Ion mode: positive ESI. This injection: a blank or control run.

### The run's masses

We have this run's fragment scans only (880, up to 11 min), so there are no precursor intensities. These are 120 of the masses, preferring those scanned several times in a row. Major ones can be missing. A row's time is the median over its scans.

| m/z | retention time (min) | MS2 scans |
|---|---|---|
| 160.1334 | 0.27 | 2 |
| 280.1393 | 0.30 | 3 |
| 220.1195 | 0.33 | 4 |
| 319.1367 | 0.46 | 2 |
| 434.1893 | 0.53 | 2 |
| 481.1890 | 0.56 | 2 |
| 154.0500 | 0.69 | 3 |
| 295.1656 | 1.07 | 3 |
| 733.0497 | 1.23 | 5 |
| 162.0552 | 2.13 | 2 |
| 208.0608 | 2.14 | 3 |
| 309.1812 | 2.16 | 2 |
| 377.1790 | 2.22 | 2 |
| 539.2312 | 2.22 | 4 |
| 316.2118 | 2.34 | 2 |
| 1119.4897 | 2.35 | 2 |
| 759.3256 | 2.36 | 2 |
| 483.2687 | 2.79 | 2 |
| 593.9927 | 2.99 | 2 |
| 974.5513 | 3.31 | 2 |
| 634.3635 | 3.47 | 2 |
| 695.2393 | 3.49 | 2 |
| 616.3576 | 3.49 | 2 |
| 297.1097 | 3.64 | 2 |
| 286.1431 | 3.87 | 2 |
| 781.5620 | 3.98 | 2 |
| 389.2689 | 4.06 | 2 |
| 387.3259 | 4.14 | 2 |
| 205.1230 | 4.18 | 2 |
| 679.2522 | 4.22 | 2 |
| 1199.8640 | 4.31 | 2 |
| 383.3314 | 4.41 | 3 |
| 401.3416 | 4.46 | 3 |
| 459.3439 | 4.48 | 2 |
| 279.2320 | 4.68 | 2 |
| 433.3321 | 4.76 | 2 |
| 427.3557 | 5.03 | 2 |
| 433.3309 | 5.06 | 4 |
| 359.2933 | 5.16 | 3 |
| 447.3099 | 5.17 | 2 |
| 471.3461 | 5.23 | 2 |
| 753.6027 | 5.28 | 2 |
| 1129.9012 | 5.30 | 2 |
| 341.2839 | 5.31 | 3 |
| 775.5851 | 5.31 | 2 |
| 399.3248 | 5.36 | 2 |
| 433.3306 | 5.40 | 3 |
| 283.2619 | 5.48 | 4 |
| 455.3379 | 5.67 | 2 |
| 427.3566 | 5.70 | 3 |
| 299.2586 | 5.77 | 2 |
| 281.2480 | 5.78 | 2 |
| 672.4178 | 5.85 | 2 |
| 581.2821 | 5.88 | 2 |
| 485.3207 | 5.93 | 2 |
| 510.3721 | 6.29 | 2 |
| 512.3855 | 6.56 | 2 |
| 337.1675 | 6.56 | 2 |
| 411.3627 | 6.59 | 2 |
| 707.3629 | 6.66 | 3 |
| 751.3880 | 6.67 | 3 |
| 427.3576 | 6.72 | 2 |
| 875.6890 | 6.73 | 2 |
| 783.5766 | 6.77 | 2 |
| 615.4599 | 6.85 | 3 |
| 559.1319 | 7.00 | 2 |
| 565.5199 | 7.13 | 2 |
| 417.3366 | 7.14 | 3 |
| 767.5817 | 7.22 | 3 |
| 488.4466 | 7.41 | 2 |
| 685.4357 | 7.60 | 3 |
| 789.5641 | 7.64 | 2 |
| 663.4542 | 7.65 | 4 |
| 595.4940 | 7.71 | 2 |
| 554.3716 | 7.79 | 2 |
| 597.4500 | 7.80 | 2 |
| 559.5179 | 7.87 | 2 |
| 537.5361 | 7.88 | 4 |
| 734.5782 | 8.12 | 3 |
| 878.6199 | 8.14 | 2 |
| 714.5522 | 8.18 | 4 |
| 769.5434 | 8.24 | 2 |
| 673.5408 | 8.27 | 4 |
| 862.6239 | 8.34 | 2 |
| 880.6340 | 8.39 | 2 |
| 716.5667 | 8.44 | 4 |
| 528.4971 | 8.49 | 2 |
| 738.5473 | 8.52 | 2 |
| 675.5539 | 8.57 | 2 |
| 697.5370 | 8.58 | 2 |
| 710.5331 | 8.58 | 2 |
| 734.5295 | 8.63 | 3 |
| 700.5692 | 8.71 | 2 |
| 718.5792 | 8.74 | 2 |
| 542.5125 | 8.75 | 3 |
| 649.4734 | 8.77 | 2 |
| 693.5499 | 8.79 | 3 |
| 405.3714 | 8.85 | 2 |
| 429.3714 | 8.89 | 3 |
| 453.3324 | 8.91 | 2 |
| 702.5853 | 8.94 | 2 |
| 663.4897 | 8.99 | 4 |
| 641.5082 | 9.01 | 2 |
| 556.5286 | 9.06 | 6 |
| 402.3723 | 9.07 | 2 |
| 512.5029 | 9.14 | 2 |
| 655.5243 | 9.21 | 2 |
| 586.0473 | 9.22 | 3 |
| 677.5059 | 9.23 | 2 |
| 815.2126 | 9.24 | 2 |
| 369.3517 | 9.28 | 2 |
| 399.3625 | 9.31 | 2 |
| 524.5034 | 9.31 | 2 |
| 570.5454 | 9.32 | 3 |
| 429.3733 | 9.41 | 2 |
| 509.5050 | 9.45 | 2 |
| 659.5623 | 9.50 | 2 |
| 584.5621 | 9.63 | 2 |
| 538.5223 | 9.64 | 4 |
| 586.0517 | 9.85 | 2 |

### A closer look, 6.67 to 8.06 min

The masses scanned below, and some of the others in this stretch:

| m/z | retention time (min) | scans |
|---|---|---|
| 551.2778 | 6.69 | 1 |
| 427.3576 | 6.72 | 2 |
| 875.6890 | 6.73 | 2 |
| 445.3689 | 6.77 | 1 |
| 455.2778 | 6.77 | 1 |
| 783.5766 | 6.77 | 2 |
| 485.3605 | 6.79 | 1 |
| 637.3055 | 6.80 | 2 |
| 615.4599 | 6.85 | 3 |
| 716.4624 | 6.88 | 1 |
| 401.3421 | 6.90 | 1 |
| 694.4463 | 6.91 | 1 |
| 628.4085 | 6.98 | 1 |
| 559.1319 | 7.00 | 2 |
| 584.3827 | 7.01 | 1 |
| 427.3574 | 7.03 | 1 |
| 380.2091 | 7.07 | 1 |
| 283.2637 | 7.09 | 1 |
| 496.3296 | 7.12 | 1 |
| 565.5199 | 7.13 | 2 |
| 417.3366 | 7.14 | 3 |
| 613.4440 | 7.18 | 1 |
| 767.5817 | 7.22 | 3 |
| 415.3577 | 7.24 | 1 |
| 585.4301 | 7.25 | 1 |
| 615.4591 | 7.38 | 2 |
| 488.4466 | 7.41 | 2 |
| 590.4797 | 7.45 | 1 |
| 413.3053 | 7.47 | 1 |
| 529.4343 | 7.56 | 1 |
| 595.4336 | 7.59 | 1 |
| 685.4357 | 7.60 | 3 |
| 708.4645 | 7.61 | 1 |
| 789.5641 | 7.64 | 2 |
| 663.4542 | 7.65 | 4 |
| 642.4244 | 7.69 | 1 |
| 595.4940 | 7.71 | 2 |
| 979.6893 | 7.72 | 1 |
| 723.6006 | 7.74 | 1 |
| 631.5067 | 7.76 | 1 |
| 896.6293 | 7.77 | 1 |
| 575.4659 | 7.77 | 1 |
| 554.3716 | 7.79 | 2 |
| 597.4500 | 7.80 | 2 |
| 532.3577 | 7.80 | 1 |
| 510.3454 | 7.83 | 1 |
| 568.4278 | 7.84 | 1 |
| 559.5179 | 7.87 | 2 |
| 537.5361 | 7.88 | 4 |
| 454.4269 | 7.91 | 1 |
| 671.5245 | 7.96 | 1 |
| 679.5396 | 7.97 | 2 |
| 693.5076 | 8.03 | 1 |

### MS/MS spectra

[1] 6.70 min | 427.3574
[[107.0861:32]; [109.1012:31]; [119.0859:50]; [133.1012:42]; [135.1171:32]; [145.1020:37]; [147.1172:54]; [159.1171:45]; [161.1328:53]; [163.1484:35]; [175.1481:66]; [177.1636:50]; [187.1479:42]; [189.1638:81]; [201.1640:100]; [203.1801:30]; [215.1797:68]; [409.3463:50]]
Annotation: Ion formula C29H47O2+; adduct and structure open. (p = 1.00).
Annotated peaks: m/z 409.3463 C29H45O+ (H2O lost) | m/z 215.1797 C16H23+ | m/z 203.1801 C15H23+ | m/z 201.1640 C15H21+ | m/z 189.1638 C14H21+ | m/z 187.1479 C14H19+ | m/z 177.1636 C13H21+ | m/z 175.1481 C13H19+ | m/z 163.1484 C12H19+ | m/z 161.1328 C12H17+ | m/z 159.1171 C12H15+ | m/z 147.1172 C11H15+ | m/z 145.1020 C11H13+ | m/z 135.1171 C10H15+ | m/z 133.1012 C10H13+ | m/z 119.0859 C9H11+ | m/z 109.1012 C8H13+ | m/z 107.0861 C8H11+

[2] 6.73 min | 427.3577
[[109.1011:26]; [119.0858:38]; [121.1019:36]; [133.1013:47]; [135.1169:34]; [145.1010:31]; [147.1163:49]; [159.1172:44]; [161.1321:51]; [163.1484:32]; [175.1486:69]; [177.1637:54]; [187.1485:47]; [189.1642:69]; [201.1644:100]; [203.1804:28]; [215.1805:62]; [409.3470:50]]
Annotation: Ion formula C29H47O2+; adduct and structure open. (p = 1.00).
Annotated peaks: m/z 409.3470 C29H45O+ (H2O lost) | m/z 215.1805 C16H23+ | m/z 203.1804 C15H23+ | m/z 201.1644 C15H21+ | m/z 189.1642 C14H21+ | m/z 187.1485 C14H19+ | m/z 177.1637 C13H21+ | m/z 175.1486 C13H19+ | m/z 163.1484 C12H19+ | m/z 161.1321 C12H17+ | m/z 159.1172 C12H15+ | m/z 147.1163 C11H15+ | m/z 145.1010 C11H13+ | m/z 135.1169 C10H15+ | m/z 133.1013 C10H13+ | m/z 121.1019 C9H13+ | m/z 119.0858 C9H11+ | m/z 109.1011 C8H13+

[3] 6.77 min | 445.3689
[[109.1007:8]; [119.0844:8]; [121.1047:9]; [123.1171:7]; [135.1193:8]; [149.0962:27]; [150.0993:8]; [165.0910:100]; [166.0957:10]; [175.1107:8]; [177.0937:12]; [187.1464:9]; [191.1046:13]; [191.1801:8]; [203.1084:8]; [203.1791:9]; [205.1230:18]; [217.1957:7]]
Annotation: C29H49O3+; most likely C29H48O3 as [M+H]+. No structure assigned. (p = 0.82). Class: Prenol lipids.
Ranked candidates for C29H48O3 [M+H]+: Cc1c(C)c2c(c(C)c1O)CC(=O)C(C)(CCCC(C)CCCC(C)CCCC(C)C)O2 11% | Cc1c(C)c2c(c(C)c1O)CCC(C)(CCCC(C)CCCC(C)CCCC(C)C=O)O2 (in silico) 10% | CC(C)=CCCC(C)CCCC(C)CCCC(C)(O)CCC1=C(C)C(=O)C(C)=C(C)C1=O 5% | Cc1c(C)c2c(c(C=O)c1O)CCC(C)(CCCC(C)CCCC(C)CCCC(C)C)O2 4% | other 70%
Annotated peaks: m/z 217.1957 C16H25+ | m/z 205.1230 C13H17O2+ | m/z 203.1791 C15H23+ | m/z 191.1801 C14H23+ | m/z 175.1107 C12H15O+ | m/z 165.0910 C10H13O2+ | m/z 149.0962 C10H13O+ | m/z 123.1171 C9H15+ | m/z 119.0844 C9H11+ | m/z 109.1007 C8H13+

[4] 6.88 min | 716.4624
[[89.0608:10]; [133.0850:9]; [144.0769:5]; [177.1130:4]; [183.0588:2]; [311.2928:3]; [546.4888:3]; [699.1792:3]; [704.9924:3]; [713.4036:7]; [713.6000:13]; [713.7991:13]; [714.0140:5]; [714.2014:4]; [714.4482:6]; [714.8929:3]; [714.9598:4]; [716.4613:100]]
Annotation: Best ion formula, uncertain: C34H70NO12S+.

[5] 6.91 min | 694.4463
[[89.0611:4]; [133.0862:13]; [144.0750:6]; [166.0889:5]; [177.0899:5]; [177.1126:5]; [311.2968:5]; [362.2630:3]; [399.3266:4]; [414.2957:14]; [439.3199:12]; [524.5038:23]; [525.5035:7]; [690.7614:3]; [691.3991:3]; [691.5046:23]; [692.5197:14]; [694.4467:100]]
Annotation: Low-mass fragments fit 89.0611 C4H9O2+.

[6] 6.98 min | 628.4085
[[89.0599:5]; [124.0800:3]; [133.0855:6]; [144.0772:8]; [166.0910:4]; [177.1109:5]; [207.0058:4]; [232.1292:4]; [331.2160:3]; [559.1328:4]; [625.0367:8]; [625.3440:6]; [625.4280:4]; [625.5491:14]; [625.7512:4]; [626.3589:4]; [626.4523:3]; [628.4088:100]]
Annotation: Low-mass fragments fit 89.0599 C4H9O2+.

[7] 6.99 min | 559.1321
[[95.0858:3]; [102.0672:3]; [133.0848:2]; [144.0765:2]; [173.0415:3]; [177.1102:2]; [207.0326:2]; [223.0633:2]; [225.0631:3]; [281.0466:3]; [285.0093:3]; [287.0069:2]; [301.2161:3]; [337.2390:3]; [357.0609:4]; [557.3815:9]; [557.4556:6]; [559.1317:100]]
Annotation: Low-mass fragments fit 95.0858 C7H11+.

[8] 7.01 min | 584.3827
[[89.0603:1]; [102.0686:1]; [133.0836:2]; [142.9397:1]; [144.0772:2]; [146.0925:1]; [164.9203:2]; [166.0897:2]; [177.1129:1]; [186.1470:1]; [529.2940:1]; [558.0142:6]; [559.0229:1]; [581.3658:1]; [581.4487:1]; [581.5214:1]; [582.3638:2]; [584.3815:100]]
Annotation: Low-mass fragments fit 89.0603 C4H9O2+.

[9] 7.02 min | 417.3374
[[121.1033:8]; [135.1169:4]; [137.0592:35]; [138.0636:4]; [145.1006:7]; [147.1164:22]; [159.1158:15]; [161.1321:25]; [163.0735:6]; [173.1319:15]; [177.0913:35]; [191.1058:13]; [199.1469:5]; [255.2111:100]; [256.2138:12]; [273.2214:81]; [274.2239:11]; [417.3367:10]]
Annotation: Tentative: Tigogenin (C27H44O3, [M+H]+), C1(C)CCC2(OC1)OC1CC3C4CCC5CC(O)CCC5(C)C4CCC3(C)C1C2C, or a close isomer. Compound class: Lipids and lipid-like molecules > Prenol lipids.
Annotated peaks: m/z 417.3367 C27H45O3+ precursor | m/z 273.2214 C19H29O+ | m/z 255.2111 C19H27+ | m/z 173.1319 C13H17+ | m/z 161.1321 C12H17+ | m/z 159.1158 C12H15+ | m/z 147.1164 C11H15+ | m/z 145.1006 C11H13+ | m/z 135.1169 C10H15+

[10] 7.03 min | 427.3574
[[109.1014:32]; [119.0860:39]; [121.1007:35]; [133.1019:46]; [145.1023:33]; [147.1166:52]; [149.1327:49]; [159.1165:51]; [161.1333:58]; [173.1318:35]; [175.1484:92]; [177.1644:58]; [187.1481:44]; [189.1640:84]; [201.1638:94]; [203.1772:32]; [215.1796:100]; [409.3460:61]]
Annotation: Precursor ion composition C29H47O2+; no structure assigned.
Annotated peaks: m/z 409.3460 C29H45O+ (H2O lost) | m/z 215.1796 C16H23+ | m/z 201.1638 C15H21+ | m/z 189.1640 C14H21+ | m/z 187.1481 C14H19+ | m/z 177.1644 C13H21+ | m/z 175.1484 C13H19+ | m/z 173.1318 C13H17+ | m/z 161.1333 C12H17+ | m/z 159.1165 C12H15+ | m/z 149.1327 C11H17+ | m/z 147.1166 C11H15+ | m/z 145.1023 C11H13+ | m/z 133.1019 C10H13+ | m/z 121.1007 C9H13+ | m/z 119.0860 C9H11+ | m/z 109.1014 C8H13+

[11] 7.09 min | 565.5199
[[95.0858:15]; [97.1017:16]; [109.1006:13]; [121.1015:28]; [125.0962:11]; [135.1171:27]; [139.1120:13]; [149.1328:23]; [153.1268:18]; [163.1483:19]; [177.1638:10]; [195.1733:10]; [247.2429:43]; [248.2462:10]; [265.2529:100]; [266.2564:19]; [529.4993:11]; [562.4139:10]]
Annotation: Ion formula C36H69O4+; adduct and structure open. (p = 1.00). Class: Fatty Acyls.
Annotated peaks: m/z 529.4993 C36H65O2+ (2 H2O lost) | m/z 265.2529 C18H33O+ | m/z 247.2429 C18H31+ | m/z 195.1733 C13H23O+ | m/z 177.1638 C13H21+ | m/z 163.1483 C12H19+ | m/z 153.1268 C10H17O+ | m/z 149.1328 C11H17+ | m/z 139.1120 C9H15O+ | m/z 135.1171 C10H15+ | m/z 125.0962 C8H13O+ | m/z 121.1015 C9H13+ | m/z 109.1006 C8H13+ | m/z 97.1017 C7H13+ | m/z 95.0858 C7H11+

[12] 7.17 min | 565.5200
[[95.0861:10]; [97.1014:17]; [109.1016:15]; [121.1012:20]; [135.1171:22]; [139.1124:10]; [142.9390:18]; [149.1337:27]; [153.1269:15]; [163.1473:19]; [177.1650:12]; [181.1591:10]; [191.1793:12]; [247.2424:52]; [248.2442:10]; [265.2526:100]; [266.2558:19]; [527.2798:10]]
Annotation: Ion formula C36H69O4+; adduct and structure open. (p = 1.00). Class: Fatty Acyls.
Annotated peaks: m/z 265.2526 C18H33O+ | m/z 247.2424 C18H31+ | m/z 191.1793 C14H23+ | m/z 181.1591 C12H21O+ | m/z 177.1650 C13H21+ | m/z 163.1473 C12H19+ | m/z 153.1269 C10H17O+ | m/z 149.1337 C11H17+ | m/z 139.1124 C9H15O+ | m/z 135.1171 C10H15+ | m/z 121.1012 C9H13+ | m/z 109.1016 C8H13+ | m/z 97.1014 C7H13+ | m/z 95.0861 C7H11+

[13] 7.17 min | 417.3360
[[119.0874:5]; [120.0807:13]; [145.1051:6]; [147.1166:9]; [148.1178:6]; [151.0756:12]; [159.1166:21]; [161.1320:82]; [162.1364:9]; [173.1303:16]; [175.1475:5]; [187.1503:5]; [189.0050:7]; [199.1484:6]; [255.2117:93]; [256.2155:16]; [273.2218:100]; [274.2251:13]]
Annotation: Tentative: Tigogenin (C27H44O3, [M+H]+), CC1CCC2(OC1)OC1CC3C4CCC5CC(O)CCC5(C)C4CCC3(C)C1C2C, or a close isomer. Class: Lipids and lipid-like molecules > Prenol lipids.
Annotated peaks: m/z 273.2218 C19H29O+ | m/z 255.2117 C19H27+ | m/z 161.1320 C12H17+ | m/z 159.1166 C12H15+ | m/z 147.1166 C11H15+

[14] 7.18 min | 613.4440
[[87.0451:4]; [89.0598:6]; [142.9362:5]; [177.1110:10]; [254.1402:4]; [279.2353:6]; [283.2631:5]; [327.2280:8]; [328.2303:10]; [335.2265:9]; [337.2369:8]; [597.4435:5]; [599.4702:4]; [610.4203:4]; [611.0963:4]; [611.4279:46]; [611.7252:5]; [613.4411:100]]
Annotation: Low-mass fragments fit 89.0598 C4H9O2+, 87.0451 C4H7O2+.

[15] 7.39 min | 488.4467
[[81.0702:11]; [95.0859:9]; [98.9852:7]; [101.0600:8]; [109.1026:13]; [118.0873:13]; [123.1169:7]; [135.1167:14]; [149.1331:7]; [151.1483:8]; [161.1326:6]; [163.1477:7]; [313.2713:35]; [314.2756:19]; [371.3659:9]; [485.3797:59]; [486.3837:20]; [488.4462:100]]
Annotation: Ion formula C32H58NO2+; adduct and structure open. A better scan would help confirm this.

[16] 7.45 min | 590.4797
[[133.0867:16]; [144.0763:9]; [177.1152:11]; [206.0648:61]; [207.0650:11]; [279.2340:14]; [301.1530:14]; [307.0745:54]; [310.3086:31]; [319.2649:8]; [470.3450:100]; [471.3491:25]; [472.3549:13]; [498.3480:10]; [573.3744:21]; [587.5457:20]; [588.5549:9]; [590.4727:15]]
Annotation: No annotation.

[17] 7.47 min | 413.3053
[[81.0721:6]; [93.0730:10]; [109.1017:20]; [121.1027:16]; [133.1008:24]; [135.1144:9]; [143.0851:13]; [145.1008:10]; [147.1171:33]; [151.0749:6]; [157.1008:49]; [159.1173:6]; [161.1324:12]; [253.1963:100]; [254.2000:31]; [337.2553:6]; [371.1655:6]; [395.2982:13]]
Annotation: C27H41O3+; most likely C27H40O3 as [M+H]+. No structure assigned. (p = 0.71).
Annotated peaks: m/z 337.2553 C24H33O+ (C3H8O2 lost) | m/z 253.1963 C19H25+ | m/z 161.1324 C12H17+ | m/z 159.1173 C12H15+ | m/z 157.1008 C12H13+ | m/z 151.0749 C9H11O2+ | m/z 147.1171 C11H15+ | m/z 145.1008 C11H13+ | m/z 143.0851 C11H11+ | m/z 133.1008 C10H13+ | m/z 109.1017 C8H13+

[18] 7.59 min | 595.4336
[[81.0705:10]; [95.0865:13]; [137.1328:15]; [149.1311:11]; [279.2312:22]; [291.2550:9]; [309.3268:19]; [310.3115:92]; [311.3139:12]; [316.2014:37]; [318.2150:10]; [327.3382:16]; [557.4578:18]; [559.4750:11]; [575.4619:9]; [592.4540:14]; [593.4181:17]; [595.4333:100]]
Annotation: Best ion formula, uncertain: C36H60NaO5+. This ion alone may not settle the call.

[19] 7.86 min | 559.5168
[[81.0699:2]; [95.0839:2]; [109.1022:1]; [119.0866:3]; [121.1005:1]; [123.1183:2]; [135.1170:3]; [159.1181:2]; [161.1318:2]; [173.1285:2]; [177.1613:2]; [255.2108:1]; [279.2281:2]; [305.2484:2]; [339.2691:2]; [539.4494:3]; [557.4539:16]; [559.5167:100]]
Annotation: Ion formula C34H68N2NaO2+; adduct and structure open. This ion alone may not settle the call.

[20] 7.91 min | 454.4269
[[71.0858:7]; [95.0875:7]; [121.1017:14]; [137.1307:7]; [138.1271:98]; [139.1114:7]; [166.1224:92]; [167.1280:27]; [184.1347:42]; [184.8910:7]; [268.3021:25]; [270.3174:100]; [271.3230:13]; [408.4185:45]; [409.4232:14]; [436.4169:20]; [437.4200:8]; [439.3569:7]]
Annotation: Tentatively 10-(octadecylamino)-10-oxodecanoic acid, CCCCCCCCCCCCCCCCCCNC(=O)CCCCCCCCC(=O)O or a related isomer (C28H55NO3, [M+H]+). (p = 0.68). Class: Fatty Acyls.
Annotated peaks: m/z 436.4169 C28H54NO2+ (H2O lost) | m/z 408.4185 C27H54NO+ (CH2O2 lost) | m/z 270.3174 C18H40N+ | m/z 268.3021 C18H38N+ | m/z 184.1347 C10H18NO2+ | m/z 166.1224 C10H16NO+ | m/z 139.1114 C9H15O+ | m/z 138.1271 C9H16N+ | m/z 121.1017 C9H13+ | m/z 71.0858 C5H11+

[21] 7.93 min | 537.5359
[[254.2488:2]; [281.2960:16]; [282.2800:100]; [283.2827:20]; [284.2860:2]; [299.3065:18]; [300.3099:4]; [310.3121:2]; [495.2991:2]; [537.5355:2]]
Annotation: Tentatively N-[2-(hexadecanoylamino)ethyl]hexadecanamide, CCCCCCCCCCCCCCCC(=O)NCCNC(=O)CCCCCCCCCCCCCCC or a related isomer (C34H68N2O2, [M+H]+). (p = 0.68). Class: Fatty Acyls.
Annotated peaks: m/z 537.5355 C34H69N2O2+ precursor | m/z 299.3065 C18H39N2O+ | m/z 282.2800 C18H36NO+ | m/z 281.2960 C18H37N2+

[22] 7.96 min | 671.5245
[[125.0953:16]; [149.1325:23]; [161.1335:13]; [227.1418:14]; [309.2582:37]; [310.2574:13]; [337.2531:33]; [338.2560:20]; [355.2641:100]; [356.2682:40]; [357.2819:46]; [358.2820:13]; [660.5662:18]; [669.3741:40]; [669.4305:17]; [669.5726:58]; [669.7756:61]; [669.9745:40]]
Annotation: Best ion formula, uncertain: C42H71O6+.

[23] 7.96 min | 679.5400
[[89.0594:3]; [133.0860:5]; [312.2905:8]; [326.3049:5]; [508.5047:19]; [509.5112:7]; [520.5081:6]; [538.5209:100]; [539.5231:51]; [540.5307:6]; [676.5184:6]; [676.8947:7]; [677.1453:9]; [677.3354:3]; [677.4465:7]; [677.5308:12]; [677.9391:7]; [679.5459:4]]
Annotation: C36H76N2O7P+; most likely C36H75N2O7P as [M+H]+. No structure assigned. (p = 0.93). Class: Organic phosphoric acids and derivatives.
Annotated peaks: m/z 679.5459 C36H76N2O7P+ precursor | m/z 538.5209 C34H68NO3+ | m/z 520.5081 C34H66NO2+ | m/z 326.3049 C20H40NO2+ | m/z 312.2905 C19H38NO2+

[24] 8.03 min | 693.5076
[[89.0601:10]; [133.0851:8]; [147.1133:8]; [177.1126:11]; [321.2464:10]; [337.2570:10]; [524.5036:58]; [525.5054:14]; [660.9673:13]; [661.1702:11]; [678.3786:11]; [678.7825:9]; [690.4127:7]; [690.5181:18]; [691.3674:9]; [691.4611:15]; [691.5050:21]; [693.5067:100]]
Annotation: Ion formula C42H70NaO6+; adduct and structure open. This ion alone may not settle the call.

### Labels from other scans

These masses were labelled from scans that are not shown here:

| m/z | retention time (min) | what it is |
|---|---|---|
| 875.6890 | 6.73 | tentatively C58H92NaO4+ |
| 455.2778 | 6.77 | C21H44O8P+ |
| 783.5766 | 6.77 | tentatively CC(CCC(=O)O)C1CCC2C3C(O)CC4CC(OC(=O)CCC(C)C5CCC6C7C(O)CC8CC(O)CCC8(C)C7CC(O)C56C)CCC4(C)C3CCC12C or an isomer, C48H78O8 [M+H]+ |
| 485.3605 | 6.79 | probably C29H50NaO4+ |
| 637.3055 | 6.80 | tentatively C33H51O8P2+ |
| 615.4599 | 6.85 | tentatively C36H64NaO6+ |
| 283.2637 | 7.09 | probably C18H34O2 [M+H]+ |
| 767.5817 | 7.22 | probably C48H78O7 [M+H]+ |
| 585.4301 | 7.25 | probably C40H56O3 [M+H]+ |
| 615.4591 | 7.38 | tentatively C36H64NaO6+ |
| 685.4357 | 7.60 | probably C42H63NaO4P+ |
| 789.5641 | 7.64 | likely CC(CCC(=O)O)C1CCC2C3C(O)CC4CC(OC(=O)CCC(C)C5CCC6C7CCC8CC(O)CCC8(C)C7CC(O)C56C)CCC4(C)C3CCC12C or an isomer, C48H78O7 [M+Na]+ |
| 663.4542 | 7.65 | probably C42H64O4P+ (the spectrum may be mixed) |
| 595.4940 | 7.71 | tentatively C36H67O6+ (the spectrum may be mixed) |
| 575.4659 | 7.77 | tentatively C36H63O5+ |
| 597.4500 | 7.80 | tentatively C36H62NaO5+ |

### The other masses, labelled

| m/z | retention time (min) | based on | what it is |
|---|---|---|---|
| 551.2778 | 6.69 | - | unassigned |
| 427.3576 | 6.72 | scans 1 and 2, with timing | probably [M+H-H2O]+ of the molecule that gives 445.3689 (C29H48O3) |
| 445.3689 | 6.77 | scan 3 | probably C29H48O3 [M+H]+ |
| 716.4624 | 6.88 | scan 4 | tentatively C34H70NO12S+ |
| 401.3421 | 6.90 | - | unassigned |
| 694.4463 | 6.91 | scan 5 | unassigned |
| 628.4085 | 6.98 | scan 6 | unassigned |
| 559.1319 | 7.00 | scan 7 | unassigned |
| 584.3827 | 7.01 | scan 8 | unassigned |
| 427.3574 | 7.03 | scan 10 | C29H47O2+ |
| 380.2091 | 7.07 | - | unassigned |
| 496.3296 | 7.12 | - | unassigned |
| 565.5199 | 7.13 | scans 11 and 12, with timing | probably [2M+H]+ of the molecule that gives 283.2637 (C18H34O2) |
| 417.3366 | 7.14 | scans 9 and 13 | tentatively Tigogenin or an isomer, C27H44O3 [M+H]+ |
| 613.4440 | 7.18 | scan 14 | unassigned |
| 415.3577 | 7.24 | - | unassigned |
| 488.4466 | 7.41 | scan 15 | probably C32H58NO2+ |
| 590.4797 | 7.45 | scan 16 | unassigned |
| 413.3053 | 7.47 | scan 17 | probably C27H40O3 [M+H]+ |
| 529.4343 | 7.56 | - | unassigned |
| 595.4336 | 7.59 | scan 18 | tentatively C36H60NaO5+ |
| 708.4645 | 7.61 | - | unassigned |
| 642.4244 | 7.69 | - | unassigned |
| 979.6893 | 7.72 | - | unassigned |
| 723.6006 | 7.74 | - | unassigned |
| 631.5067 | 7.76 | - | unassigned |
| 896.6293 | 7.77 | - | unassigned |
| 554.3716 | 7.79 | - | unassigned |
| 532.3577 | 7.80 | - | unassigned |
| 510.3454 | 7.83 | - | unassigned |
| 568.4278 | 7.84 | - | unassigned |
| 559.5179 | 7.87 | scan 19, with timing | probably [M+Na]+ of the molecule that gives 537.5361 (tentatively N-[2-(hexadecanoylamino)ethyl]hexadecanamide or an isomer), usually a lab contaminant |
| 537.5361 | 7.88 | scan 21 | tentatively N-[2-(hexadecanoylamino)ethyl]hexadecanamide or an isomer, C34H68N2O2 [M+H]+, usually a lab contaminant |
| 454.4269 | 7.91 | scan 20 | tentatively 10-(octadecylamino)-10-oxodecanoic acid or an isomer, C28H55NO3 [M+H]+, usually a lab contaminant |
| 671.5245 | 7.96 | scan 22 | tentatively C42H71O6+ |
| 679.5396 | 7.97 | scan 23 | probably C36H75N2O7P [M+H]+ |
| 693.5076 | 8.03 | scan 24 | probably C42H70NaO6+ |

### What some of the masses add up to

- At 6.77 min, 2 masses probably come from one molecule, C29H48O3: 445.3689 [M+H]+ and 427.3576 [M+H-H2O]+.
- At 7.09 min, 2 masses probably come from one molecule, C18H34O2: 283.2637 [M+H]+ and 565.5199 [2M+H]+.
- At 7.88 min, 2 masses probably come from one molecule, tentatively N-[2-(hexadecanoylamino)ethyl]hexadecanamide or an isomer (C34H68N2O2), usually a lab contaminant: 537.5361 [M+H]+ and 559.5179 [M+Na]+.